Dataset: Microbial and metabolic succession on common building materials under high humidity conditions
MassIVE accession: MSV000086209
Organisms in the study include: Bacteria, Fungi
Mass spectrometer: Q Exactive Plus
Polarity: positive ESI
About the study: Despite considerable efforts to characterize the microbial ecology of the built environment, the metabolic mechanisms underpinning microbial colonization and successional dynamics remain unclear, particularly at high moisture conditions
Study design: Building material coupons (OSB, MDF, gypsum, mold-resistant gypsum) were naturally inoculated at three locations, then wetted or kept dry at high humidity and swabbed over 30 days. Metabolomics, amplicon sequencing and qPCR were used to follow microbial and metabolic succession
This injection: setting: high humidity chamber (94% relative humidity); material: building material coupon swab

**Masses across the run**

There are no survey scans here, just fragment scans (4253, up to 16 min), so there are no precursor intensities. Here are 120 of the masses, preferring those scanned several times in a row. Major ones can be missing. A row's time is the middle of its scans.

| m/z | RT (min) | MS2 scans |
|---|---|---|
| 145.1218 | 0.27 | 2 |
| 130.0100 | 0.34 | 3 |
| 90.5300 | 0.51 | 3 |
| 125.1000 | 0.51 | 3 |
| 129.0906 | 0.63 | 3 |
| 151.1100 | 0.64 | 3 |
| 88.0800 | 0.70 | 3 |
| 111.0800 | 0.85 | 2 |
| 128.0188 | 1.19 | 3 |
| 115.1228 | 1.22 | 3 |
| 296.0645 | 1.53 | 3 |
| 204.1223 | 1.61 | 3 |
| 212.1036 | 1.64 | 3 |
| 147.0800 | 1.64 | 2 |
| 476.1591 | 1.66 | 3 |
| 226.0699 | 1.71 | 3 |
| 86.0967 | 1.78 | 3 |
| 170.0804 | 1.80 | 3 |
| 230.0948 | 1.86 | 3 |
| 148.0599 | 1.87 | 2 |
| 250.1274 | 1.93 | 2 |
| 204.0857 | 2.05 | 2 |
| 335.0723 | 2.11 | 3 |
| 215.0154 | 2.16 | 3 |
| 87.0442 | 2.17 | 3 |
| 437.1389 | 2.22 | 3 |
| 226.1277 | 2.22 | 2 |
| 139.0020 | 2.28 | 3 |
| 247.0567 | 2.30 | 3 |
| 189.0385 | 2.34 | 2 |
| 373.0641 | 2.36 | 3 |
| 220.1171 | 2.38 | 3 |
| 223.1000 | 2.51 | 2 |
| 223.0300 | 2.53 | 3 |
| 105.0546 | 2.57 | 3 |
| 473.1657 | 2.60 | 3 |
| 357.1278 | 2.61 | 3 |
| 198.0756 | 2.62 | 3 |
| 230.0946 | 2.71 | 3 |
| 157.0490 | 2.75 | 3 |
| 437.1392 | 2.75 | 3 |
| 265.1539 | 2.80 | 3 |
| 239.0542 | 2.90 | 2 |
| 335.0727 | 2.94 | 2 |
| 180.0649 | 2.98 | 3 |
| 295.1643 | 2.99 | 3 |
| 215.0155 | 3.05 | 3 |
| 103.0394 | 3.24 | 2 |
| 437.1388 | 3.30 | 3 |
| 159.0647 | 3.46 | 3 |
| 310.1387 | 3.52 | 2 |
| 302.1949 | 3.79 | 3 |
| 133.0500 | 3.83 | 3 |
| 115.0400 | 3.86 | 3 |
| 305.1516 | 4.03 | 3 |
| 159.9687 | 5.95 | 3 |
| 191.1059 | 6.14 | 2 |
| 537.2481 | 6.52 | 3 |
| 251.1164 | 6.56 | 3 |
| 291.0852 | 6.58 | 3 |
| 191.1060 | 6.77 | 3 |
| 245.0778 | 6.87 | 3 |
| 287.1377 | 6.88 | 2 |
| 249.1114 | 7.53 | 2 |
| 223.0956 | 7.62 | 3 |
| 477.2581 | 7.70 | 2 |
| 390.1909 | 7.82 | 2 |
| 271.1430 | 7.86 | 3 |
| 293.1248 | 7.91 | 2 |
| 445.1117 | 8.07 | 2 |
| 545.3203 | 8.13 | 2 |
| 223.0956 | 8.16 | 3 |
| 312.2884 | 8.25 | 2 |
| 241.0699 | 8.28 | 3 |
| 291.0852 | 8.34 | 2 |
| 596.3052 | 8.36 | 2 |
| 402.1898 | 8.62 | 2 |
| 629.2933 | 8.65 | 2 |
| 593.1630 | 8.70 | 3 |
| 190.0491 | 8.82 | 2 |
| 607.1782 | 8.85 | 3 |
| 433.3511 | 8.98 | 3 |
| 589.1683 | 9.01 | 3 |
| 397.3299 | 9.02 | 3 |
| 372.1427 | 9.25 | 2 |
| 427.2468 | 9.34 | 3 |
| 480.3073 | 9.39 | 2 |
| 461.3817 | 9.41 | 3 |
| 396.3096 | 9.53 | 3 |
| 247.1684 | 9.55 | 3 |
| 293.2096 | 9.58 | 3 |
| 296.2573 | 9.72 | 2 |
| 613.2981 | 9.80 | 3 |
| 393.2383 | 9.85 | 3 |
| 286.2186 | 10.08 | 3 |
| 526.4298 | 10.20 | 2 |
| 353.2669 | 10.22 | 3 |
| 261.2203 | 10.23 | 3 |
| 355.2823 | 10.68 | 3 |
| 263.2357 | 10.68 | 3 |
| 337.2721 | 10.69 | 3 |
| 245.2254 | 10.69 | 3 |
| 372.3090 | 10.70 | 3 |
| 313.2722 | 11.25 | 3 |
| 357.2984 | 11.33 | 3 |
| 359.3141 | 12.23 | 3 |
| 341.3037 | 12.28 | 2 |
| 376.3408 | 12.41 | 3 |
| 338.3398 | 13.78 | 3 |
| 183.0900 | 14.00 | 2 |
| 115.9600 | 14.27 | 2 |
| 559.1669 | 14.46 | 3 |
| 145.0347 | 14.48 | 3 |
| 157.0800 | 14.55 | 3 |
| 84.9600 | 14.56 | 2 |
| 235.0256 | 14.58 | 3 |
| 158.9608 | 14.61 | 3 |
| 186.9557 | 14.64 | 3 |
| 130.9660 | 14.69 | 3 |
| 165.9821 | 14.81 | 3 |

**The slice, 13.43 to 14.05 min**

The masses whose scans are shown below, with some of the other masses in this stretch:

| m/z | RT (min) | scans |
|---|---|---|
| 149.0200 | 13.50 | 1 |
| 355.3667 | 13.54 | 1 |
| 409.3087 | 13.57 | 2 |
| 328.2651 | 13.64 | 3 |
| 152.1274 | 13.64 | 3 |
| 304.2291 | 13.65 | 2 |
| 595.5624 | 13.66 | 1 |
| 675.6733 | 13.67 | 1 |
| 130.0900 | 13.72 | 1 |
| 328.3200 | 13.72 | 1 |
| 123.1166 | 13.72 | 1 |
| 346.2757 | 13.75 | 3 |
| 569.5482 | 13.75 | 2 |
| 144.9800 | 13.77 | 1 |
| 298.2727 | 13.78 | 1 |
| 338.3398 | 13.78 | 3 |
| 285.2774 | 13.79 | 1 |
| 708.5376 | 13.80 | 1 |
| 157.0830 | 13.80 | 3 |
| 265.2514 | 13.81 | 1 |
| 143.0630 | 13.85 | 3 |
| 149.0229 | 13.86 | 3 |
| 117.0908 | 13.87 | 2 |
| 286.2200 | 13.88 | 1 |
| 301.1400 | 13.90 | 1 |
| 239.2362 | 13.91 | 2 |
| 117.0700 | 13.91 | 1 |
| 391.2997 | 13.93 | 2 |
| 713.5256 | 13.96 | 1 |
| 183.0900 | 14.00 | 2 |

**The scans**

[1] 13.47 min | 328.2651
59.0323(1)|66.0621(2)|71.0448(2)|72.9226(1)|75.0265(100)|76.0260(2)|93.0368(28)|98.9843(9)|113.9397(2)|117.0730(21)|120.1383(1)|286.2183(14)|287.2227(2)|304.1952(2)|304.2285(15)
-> Precursor loses C3H6 to 286.2183. Formula candidates: C19H38NOS+, score 0.10.

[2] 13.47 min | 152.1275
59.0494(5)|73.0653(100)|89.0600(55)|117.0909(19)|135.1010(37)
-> Precursor loses NH3 to 135.1010, H2O + NH3 to 117.0909. Likely 2-(2-Ethoxyethoxy)ethanol, CCOCCOCCO (C6H14O3, [M+NH4]+). Likely class: Organooxygen compounds.
Possible structures for C6H14O3 [M+NH4]+ (probability): 2-(2-Ethoxyethoxy)ethanol, CCOCCOCCO: 0.81; not listed: 0.19

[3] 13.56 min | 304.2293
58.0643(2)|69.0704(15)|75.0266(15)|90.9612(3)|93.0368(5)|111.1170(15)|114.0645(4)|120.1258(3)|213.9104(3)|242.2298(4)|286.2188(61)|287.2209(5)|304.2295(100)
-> Precursor loses H2O to 286.2188. Small ions: 111.1170 C8H15+, 69.0704 C5H9+. Formula candidates: C16H34NO2S+, score 0.48.

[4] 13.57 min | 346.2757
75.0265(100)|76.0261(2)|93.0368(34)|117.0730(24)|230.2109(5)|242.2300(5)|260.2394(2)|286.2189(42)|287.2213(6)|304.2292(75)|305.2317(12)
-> Precursor loses C3H6 to 304.2292. Formula candidates: C19H40NO2S+, score 0.21.

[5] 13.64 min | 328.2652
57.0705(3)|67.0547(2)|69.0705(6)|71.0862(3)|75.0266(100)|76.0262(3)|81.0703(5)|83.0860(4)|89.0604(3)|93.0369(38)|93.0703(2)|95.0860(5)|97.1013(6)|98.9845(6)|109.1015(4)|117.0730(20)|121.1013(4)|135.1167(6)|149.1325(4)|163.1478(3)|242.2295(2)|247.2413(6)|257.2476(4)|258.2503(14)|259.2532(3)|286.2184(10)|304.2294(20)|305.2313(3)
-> Small ions: 135.1167 C10H15+, 97.1013 C7H13+, 95.0860 C7H11+, 81.0703 C6H9+, 69.0705 C5H9+. Formula candidates: C19H38NOS+, score 0.39.

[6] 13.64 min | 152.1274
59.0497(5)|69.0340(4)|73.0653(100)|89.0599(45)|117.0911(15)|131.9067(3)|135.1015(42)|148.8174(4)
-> Precursor loses NH3 to 135.1015, H2O + NH3 to 117.0911. Likely 2-(2-Ethoxyethoxy)ethanol, CCOCCOCCO (C6H14O3, [M+NH4]+). Likely class: Organooxygen compounds.
Possible structures for C6H14O3 [M+NH4]+ (probability): 2-(2-Ethoxyethoxy)ethanol, CCOCCOCCO: 0.81; not listed: 0.19

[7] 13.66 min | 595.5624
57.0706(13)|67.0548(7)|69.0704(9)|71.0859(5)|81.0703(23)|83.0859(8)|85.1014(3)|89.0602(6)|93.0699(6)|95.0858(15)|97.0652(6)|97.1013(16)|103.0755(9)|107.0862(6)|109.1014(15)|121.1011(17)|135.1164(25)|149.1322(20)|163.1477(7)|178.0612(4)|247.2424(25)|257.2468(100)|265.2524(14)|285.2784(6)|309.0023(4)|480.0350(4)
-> Best ion formula, uncertain: C38H75O4+. Likely class: Fatty Acyls.

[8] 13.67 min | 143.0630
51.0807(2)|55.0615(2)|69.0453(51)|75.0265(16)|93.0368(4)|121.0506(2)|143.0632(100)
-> Ion C6H11N2S+, likely [M+H]+ of C6H10N2S; structure open. A better scan would help confirm this.
Possible structures for C6H10N2S [M+H]+ (probability): 3-imidazol-1-ylpropane-1-thiol, SCCCn1ccnc1: 0.43; 1-imidazol-1-ylpropane-2-thiol, CC(S)Cn1ccnc1: 0.03; not listed: 0.54

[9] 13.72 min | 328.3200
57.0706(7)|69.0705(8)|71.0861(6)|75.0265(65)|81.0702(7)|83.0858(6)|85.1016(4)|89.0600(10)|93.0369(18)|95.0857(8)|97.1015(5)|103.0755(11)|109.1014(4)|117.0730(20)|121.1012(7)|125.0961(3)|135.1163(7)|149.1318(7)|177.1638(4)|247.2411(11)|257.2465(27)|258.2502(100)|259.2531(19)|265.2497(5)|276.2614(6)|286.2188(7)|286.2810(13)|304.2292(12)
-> Best ion formula, uncertain: C20H42NO2+. Much of the strong signal is not assigned to this ion.

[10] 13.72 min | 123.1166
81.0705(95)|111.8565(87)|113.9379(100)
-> Precursor loses C3H6 to 81.0705. Best ion formula, uncertain: C9H15+. Possibly formed in the source.

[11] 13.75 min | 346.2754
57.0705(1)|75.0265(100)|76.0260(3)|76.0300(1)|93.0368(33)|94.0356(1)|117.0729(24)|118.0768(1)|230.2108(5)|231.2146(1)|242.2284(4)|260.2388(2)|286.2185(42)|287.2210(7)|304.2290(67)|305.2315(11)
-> Precursor loses C3H6 to 304.2290. Formula candidates: C19H40NO2S+, score 0.09.

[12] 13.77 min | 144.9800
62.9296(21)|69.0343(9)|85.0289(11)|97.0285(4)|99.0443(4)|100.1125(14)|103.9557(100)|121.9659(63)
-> Likely inorganic or metal-containing ion.

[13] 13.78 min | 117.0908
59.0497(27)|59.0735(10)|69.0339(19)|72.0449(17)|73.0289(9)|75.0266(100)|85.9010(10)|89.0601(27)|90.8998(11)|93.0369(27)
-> Precursor loses C2H4 to 89.0601. Ion formula C6H13O2+; adduct and structure open. A better scan would help confirm this. Much of the strong signal is not assigned to this ion.

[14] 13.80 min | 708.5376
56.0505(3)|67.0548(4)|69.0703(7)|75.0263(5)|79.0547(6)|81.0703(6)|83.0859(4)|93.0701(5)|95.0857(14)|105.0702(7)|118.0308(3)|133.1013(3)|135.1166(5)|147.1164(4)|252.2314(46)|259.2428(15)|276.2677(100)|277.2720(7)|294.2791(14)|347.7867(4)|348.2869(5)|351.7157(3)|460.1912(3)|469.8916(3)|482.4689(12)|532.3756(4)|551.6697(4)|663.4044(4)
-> Ion C41H74NO8+, likely [M+H]+ of C41H73NO8; structure open.

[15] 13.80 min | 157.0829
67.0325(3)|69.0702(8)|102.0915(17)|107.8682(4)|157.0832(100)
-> Ion formula C6H14NaO3+; adduct and structure open. This ion alone may not settle the call.

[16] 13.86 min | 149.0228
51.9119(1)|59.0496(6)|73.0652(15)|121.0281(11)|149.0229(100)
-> Precursor loses CO to 121.0281. Best ion formula, uncertain: C8H5O3+. Possibly formed in the source.

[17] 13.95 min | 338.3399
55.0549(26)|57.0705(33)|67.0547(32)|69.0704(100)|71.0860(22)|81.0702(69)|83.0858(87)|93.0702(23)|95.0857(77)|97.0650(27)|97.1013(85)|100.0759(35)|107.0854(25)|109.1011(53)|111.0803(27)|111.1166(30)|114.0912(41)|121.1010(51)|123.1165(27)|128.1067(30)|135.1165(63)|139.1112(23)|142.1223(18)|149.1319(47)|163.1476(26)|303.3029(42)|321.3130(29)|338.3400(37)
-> Precursor loses H2O + NH3 to 303.3029. Ion C22H44NO+, likely [M+H]+ of C22H43NO; structure open. Likely class: Fatty Acyls.

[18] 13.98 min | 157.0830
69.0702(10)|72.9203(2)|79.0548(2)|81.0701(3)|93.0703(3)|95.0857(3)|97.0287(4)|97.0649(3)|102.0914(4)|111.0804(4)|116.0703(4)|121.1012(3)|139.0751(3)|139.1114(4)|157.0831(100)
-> Best ion formula, uncertain: C6H14NaO3+.

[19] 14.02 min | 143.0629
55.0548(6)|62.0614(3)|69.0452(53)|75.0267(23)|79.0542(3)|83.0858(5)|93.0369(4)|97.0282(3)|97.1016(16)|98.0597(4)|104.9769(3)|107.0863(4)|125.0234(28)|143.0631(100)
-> Ion C6H11N2S+, likely [M+H]+ of C6H10N2S; structure open. A better scan would help confirm this.
Possible structures for C6H10N2S [M+H]+ (probability): 3-imidazol-1-ylpropane-1-thiol, SCCCn1ccnc1: 0.43; 1-imidazol-1-ylpropane-2-thiol, CC(S)Cn1ccnc1: 0.03; not listed: 0.54

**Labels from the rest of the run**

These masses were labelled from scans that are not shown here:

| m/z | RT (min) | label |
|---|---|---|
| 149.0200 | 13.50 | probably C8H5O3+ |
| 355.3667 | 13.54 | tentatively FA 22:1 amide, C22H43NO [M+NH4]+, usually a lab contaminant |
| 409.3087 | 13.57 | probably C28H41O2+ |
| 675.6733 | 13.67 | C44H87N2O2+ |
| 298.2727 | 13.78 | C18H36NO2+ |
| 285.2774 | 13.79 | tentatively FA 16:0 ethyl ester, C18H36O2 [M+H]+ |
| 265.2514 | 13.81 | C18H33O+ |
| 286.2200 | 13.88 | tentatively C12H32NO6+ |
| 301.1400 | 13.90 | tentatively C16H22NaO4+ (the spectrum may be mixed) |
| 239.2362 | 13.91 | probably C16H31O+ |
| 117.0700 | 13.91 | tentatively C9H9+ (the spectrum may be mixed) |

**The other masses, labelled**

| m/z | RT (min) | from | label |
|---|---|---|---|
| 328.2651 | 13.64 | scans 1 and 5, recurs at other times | unknown (perhaps background, or a peak's tail) |
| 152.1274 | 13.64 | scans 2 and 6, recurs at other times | likely 2-(2-Ethoxyethoxy)ethanol, C6H14O3 [M+NH4]+, usually a lab contaminant (perhaps background, or a peak's tail) |
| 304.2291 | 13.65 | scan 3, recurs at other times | unknown (perhaps background, or a peak's tail) |
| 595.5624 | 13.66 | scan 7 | tentatively C38H75O4+ |
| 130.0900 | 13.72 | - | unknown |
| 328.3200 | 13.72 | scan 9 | tentatively C20H42NO2+ (the spectrum may be mixed) |
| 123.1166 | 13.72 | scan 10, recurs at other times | tentatively C9H15+ (perhaps background, or a peak's tail) |
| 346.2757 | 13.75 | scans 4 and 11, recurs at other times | unknown (perhaps background, or a peak's tail) |
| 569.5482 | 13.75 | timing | probably [2M+H]+ of the molecule that gives 285.2774 (tentatively FA 16:0 ethyl ester) |
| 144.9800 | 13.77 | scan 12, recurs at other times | probably an inorganic or metal-containing ion (perhaps background, or a peak's tail) |
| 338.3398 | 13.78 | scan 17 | probably C22H43NO [M+H]+ |
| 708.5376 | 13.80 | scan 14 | probably C41H73NO8 [M+H]+ |
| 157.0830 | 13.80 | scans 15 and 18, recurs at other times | probably C6H14NaO3+ (perhaps background, or a peak's tail) |
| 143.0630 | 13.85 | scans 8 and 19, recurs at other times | probably C6H10N2S [M+H]+ (perhaps background, or a peak's tail) |
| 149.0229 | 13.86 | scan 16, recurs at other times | tentatively C8H5O3+ (perhaps background, or a peak's tail) |
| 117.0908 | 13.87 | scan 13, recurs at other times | probably C6H13O2+ (the spectrum may be mixed) (perhaps background, or a peak's tail) |
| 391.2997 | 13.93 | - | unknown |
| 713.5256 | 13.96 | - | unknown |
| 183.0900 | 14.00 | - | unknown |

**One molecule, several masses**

- At 13.79 min, 2 masses probably come from one molecule, tentatively FA 16:0 ethyl ester (C18H36O2): 285.2774 [M+H]+ and 569.5482 [2M+H]+.